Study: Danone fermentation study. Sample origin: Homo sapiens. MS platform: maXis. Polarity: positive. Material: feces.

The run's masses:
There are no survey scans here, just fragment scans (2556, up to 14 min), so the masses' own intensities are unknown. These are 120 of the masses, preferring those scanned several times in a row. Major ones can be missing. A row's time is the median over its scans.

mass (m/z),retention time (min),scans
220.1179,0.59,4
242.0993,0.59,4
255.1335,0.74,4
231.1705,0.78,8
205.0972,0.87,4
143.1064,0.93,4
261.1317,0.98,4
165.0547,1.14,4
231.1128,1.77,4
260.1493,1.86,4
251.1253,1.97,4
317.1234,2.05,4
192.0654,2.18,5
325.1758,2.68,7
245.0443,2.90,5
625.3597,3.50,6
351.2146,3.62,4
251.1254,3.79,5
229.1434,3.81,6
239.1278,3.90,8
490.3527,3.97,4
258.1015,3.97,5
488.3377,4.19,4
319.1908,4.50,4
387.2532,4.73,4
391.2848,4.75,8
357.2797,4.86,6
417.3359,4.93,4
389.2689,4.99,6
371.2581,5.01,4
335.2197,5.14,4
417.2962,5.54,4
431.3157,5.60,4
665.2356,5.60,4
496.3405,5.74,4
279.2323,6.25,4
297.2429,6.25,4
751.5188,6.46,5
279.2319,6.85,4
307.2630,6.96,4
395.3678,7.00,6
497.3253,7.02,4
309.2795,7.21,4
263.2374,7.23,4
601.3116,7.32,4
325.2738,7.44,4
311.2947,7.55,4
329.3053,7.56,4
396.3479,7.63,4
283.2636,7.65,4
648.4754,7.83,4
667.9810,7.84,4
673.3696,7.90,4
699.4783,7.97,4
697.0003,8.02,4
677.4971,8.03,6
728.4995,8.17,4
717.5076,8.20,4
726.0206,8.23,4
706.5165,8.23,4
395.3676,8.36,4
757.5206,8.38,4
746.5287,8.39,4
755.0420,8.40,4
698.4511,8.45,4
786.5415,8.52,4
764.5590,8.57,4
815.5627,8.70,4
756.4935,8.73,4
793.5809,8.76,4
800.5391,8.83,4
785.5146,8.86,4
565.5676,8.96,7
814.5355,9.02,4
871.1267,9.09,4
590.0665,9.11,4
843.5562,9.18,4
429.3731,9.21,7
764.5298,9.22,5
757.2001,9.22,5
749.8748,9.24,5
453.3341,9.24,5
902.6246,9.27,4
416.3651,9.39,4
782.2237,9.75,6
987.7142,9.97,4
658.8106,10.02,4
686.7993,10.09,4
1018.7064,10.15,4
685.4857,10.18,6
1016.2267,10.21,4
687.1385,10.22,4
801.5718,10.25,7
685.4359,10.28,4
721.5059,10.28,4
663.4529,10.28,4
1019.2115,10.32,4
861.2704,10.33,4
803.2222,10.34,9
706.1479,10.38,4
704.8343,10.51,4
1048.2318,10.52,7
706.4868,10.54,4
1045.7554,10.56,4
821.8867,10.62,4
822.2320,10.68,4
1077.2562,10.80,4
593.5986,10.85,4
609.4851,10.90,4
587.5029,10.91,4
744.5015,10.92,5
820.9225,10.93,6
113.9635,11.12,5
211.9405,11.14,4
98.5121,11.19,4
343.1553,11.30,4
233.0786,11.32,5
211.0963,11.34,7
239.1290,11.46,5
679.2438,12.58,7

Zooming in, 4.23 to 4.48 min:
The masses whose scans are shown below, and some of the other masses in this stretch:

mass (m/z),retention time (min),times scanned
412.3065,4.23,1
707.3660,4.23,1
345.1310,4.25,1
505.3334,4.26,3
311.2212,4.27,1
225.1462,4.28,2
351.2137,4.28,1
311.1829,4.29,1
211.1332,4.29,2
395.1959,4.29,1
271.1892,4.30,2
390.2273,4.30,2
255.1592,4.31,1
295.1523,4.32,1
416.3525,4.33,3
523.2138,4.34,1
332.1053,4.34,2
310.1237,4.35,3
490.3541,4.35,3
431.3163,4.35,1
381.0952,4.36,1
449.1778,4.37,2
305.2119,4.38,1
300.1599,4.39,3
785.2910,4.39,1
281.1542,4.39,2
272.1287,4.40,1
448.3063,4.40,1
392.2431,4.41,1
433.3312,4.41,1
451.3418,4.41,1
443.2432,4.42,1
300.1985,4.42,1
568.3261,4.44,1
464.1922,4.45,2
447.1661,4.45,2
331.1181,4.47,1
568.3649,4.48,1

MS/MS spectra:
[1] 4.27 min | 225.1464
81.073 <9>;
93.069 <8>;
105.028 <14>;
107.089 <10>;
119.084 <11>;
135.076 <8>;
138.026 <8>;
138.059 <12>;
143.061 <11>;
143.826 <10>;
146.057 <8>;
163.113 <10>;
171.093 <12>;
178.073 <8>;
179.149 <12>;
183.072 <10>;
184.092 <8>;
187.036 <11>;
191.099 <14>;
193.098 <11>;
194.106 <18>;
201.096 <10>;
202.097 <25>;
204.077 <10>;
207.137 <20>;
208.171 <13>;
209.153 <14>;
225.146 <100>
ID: Small ions: 93.069 C7H9+.

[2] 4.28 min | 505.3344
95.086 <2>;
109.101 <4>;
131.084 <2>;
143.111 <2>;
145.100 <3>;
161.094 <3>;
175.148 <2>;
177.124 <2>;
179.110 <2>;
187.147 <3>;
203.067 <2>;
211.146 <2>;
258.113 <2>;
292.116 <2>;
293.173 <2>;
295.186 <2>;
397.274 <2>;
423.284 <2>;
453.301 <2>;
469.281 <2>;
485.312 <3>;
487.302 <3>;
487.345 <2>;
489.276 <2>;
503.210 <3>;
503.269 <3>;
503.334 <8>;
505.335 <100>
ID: Best ion formula, uncertain: C24H50NaO9+. This ion alone may not settle the call.

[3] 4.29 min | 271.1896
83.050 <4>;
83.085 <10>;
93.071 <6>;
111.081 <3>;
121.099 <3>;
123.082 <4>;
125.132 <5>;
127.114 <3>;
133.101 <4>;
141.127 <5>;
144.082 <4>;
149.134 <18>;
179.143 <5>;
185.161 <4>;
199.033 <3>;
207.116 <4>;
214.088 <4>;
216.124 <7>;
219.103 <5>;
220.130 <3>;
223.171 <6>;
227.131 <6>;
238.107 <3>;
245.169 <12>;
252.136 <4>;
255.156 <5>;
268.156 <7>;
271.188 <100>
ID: Neutral losses: C6H10O4 to 125.132. Small ions: 125.132 C9H17+, 111.081 C7H11O+, 83.085 C6H11+.

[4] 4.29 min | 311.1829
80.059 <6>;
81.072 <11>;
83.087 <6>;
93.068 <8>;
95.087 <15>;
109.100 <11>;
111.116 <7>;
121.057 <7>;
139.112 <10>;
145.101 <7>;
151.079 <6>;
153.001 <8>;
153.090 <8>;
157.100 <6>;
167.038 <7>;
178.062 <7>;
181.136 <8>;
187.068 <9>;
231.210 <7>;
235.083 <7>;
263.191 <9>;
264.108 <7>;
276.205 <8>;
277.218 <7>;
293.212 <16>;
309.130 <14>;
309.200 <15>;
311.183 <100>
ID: Best ion formula, uncertain: C15H28NaO5+. This ion alone may not settle the call.

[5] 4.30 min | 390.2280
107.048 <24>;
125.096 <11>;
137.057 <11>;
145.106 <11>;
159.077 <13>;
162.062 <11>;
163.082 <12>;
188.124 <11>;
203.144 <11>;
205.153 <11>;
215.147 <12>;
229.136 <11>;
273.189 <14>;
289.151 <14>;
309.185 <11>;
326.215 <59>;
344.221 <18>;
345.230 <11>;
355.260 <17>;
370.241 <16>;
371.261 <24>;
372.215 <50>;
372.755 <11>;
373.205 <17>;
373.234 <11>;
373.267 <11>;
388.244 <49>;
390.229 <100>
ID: Best ion formula, uncertain: C22H32NO5+. Some main peaks are unassigned, so the spectrum may be mixed.

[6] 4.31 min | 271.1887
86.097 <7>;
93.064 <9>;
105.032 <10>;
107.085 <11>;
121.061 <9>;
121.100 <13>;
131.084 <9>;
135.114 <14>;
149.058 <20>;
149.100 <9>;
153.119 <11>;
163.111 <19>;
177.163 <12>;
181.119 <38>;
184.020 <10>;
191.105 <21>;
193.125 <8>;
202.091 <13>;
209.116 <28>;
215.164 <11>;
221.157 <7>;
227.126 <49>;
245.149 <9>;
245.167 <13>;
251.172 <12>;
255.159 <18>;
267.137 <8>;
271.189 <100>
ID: Small ions: 107.085 C8H11+, 86.097 C5H12N+.

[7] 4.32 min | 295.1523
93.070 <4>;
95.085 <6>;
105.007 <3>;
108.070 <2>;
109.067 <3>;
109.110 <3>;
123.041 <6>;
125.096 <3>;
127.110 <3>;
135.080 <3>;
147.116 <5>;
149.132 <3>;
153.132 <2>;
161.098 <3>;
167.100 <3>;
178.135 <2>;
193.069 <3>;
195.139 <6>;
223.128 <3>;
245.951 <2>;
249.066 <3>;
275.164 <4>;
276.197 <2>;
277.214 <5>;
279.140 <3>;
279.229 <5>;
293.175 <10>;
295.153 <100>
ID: Best ion formula, uncertain: C16H23O5+. The call may need more than this one scan.

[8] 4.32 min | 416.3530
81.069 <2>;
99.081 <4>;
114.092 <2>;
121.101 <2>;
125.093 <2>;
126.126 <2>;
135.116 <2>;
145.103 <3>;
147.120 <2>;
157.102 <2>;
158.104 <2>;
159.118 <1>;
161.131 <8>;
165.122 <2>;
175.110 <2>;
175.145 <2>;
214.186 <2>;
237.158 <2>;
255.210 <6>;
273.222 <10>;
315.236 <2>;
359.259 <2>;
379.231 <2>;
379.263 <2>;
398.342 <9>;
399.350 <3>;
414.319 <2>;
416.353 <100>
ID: [M+H]+ of C27H45NO2; best candidate, uncertain: Tomatidine, CC1CCC2(NC1)OC1CC3C4CCC5CC(O)CCC5(C)C4CCC3(C)C1C2C.

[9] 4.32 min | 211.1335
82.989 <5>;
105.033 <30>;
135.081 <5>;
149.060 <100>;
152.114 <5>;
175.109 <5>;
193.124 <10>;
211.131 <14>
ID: C12H19O3+; most likely C12H18O3 as [M+H]+. No structure assigned. A better scan would help confirm this.
Peak assignments:
- 105.033: C7H5O+
- 135.081: C9H11O+ (C3H8O2 lost)
- 149.060: C9H9O2+
- 211.131: C12H19O3+ precursor

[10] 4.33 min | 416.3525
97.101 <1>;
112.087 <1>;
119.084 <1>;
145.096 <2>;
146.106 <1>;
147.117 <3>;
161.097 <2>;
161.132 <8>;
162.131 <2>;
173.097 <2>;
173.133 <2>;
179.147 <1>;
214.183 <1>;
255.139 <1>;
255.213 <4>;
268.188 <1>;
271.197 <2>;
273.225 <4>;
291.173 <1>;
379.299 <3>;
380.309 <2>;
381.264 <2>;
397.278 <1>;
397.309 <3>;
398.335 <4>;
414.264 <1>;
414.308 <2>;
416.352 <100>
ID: Ion formula C27H46NO2+; adduct and structure open.

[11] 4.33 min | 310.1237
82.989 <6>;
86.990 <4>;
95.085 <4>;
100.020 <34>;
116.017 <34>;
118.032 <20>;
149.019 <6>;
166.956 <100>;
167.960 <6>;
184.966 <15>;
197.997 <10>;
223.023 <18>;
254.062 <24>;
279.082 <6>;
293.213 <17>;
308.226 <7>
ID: C12H25NO4PS+; most likely C12H24NO4PS as [M+H]+. No structure assigned.
Peak assignments:
- 82.989: H4O3P+
- 86.990: C3H3OS+
- 95.085: C7H11+
- 116.017: C4H6NOS+ (C8H19O3P lost)
- 118.032: C4H8NOS+ (C8H17O3P lost)
- 166.956: C3H4O4PS+ (C9H21N lost)
- 279.082: C11H20O4PS+ (CH5N lost)

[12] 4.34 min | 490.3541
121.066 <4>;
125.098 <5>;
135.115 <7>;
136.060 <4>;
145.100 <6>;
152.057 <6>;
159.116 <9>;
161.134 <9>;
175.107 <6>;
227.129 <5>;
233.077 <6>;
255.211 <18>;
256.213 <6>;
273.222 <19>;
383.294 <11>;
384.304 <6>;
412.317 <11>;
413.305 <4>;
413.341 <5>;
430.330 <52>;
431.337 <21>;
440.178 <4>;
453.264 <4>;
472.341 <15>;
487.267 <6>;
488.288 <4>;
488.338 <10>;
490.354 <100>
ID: Best ion formula, uncertain: C29H48NO5+.
Peak assignments:
- 136.060: C4H10NO4+
- 159.116: C12H15+
- 227.129: C12H19O4+
- 255.211: C19H27+
- 383.294: C26H39O2+ (C3H9NO3 lost)
- 413.305: C27H41O3+ (C2H7NO2 lost)
- 413.341: C28H45O2+ (CH3NO3 lost)
- 430.330: C27H44NO3+ (C2H4O2 lost)
- 472.341: C29H46NO4+ (H2O lost)
- 490.354: C29H48NO5+ precursor

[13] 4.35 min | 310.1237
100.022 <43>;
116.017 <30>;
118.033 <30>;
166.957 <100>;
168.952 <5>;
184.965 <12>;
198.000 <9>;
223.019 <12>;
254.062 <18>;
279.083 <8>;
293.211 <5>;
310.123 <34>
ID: C12H25NO4PS+; most likely C12H24NO4PS as [M+H]+. No structure assigned.
Peak assignments:
- 100.022: C4H6NS+
- 118.033: C4H8NOS+ (C8H17O3P lost)
- 166.957: C3H4O4PS+ (C9H21N lost)
- 223.019: C7H12O4PS+ (C5H13N lost)
- 254.062: C8H17NO4PS+ (C4H8 lost)
- 310.123: C12H25NO4PS+ precursor

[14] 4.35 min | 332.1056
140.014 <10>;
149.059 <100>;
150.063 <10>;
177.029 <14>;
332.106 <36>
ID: Comes out with scan 11, and together they fit one molecule, C12H24NO4PS, as [M+H]+ there and [M+Na]+ here. Going by this scan only: Best ion formula, uncertain: C18H19ClNO3+. A better scan would help confirm this.
Peak assignments:
- 149.059: C9H9O2+ (C9H10ClNO lost)
- 332.106: C18H19ClNO3+ precursor

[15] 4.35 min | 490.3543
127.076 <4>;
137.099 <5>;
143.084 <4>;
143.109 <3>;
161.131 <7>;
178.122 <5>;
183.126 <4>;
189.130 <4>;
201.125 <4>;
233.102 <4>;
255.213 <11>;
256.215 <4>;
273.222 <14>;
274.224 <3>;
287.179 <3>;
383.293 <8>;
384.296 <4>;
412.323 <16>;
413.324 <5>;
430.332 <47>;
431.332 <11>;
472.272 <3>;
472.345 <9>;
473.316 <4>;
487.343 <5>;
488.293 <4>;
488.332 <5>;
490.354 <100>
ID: Best ion formula, uncertain: C29H48NO5+. A better scan would help confirm this.

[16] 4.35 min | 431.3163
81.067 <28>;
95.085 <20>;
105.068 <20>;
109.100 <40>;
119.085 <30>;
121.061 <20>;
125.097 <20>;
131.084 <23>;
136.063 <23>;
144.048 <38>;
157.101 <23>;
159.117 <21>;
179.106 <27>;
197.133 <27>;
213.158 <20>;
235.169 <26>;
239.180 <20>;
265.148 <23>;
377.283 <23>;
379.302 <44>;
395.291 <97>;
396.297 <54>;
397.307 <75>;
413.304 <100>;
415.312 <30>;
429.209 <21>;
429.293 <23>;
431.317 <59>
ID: Ion formula C27H43O4+; adduct and structure open.

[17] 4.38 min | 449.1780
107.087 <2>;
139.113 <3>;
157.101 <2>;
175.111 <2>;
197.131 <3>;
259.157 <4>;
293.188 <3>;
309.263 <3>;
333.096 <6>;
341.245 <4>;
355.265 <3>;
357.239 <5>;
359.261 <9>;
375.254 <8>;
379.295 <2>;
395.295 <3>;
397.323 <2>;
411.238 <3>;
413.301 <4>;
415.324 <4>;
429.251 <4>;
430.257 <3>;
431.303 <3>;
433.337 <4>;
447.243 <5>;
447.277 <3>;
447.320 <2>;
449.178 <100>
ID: Best ion formula, uncertain: C21H30NaO9+. A better scan would help confirm this.

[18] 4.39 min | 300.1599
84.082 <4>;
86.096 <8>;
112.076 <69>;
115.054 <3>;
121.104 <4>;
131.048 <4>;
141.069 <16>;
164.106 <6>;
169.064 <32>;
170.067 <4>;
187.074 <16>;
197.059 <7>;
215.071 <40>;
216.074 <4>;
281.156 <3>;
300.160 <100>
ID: Ion formula C18H22NO3+; adduct and structure open. A better scan would help confirm this.
Peak assignments:
- 86.096: C5H12N+
- 112.076: C6H10NO+ (C12H12O2 lost)
- 115.054: C9H7+ (C9H15NO3 lost)
- 131.048: C9H7O+ (C9H15NO2 lost)
- 141.069: C11H9+ (C7H13NO3 lost)
- 197.059: C13H9O2+ (C5H13NO lost)
- 215.071: C13H11O3+ (C5H11N lost)
- 300.160: C18H22NO3+ precursor

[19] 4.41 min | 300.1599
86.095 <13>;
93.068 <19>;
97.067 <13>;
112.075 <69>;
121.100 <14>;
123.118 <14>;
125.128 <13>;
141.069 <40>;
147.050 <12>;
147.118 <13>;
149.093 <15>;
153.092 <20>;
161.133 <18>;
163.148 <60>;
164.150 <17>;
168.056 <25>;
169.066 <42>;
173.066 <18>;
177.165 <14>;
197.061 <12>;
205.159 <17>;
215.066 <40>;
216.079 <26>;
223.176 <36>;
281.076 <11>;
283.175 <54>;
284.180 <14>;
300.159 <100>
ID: Best ion formula, uncertain: C18H22NO3+. A better scan would help confirm this.

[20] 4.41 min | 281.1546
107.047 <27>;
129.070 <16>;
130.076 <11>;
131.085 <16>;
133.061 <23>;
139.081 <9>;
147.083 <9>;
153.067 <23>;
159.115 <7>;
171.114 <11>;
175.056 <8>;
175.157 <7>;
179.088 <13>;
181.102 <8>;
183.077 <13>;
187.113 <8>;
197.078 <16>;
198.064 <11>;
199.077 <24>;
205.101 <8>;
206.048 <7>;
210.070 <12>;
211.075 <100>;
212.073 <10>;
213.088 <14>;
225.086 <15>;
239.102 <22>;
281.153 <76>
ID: Ion formula C19H21O2+; adduct and structure open. A better scan would help confirm this.

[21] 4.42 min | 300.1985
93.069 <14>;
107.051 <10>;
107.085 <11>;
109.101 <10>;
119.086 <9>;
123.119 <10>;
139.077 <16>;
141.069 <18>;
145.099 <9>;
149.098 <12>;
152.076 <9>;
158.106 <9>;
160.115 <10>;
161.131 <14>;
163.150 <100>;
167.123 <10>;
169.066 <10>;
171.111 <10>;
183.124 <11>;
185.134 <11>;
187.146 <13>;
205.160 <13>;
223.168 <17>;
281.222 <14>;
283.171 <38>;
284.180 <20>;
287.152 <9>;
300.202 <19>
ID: Neutral losses: NH3 to 283.171. Small ions: 109.101 C8H13+, 107.085 C8H11+.

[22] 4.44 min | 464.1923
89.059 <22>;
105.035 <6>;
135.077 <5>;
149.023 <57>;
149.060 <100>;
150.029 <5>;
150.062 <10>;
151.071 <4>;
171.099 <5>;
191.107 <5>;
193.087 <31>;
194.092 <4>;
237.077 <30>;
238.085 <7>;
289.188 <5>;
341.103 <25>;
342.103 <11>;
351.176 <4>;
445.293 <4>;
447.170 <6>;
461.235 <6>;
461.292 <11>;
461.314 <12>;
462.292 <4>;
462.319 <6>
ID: C23H30NO9+; most likely C23H26O9 as [M+NH4]+. No structure assigned. Class: Benzene and substituted derivatives.
Possible structures for C23H26O9 [M+NH4]+ (probability):
- O=C(OCCOCCOC(=O)c1ccccc1C(=O)OCCOCCO)c1ccccc1 (in silico), p=23%
- not listed, p=77%
Peak assignments:
- 89.059: C4H9O2+
- 149.023: C8H5O3+
- 149.060: C9H9O2+
- 191.107: C12H15O2+
- 193.087: C11H13O3+
- 237.077: C12H13O5+

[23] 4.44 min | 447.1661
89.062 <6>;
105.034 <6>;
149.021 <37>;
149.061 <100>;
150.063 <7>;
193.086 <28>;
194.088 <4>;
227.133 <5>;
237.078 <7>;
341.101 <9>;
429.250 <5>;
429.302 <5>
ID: Comes out with scan 22, and together they fit one molecule, C23H26O9, as [M+NH4]+ there and [M+H]+ here. The ion is then C23H27O9+.
Possible structures for C23H26O9 [M+H]+ (probability):
- O=C(OCCOCCOCCOCCOC(=O)c1ccccc1C(=O)O)c1ccccc1 (in silico), p=9%
- O=C(OCCOCCOC(=O)c1ccccc1C(=O)OCCOCCO)c1ccccc1 (in silico), p=5%
- not listed, p=86%
Peak assignments:
- 105.034: C7H5O+
- 149.061: C9H9O2+
- 193.086: C11H13O3+
- 341.101: C19H17O6+ (C4H10O3 lost)

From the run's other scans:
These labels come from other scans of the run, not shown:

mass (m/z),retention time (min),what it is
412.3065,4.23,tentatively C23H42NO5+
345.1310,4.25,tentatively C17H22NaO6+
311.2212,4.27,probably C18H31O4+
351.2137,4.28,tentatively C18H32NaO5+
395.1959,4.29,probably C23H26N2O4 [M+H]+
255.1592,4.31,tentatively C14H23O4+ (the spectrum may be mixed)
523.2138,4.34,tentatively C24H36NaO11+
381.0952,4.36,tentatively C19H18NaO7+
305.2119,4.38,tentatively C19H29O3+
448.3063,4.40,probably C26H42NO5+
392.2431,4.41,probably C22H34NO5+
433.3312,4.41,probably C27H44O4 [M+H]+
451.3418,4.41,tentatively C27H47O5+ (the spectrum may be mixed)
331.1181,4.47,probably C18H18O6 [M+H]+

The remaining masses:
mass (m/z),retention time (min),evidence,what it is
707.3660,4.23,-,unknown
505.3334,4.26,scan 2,tentatively C24H50NaO9+
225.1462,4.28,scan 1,unknown
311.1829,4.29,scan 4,tentatively C15H28NaO5+
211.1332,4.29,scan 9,probably C12H18O3 [M+H]+
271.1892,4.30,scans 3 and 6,unknown
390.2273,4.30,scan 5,tentatively C22H32NO5+ (the spectrum may be mixed)
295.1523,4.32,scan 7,tentatively C16H23O5+
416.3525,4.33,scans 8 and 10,"tentatively Tomatidine, C27H45NO2 [M+H]+"
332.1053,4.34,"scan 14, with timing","tentatively C18H19ClNO3+, though it may just be [M+Na]+ of the molecule that gives 310.1237 (C12H24NO4PS)"
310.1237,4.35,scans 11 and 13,probably C12H24NO4PS [M+H]+
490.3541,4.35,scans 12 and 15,tentatively C29H48NO5+
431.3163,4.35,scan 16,probably C27H43O4+
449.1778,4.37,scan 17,tentatively C21H30NaO9+
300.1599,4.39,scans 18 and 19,probably C18H22NO3+
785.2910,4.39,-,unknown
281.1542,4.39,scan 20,probably C19H21O2+
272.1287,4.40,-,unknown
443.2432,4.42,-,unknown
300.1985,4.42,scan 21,unknown
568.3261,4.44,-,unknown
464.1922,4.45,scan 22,probably C23H26O9 [M+NH4]+
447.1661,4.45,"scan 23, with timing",probably [M+H]+ of the molecule that gives 464.1922 (C23H26O9)
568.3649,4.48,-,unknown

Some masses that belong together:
- At 4.45 min, 2 masses probably come from one molecule, C23H26O9: 464.1922 [M+NH4]+ and 447.1661 [M+H]+.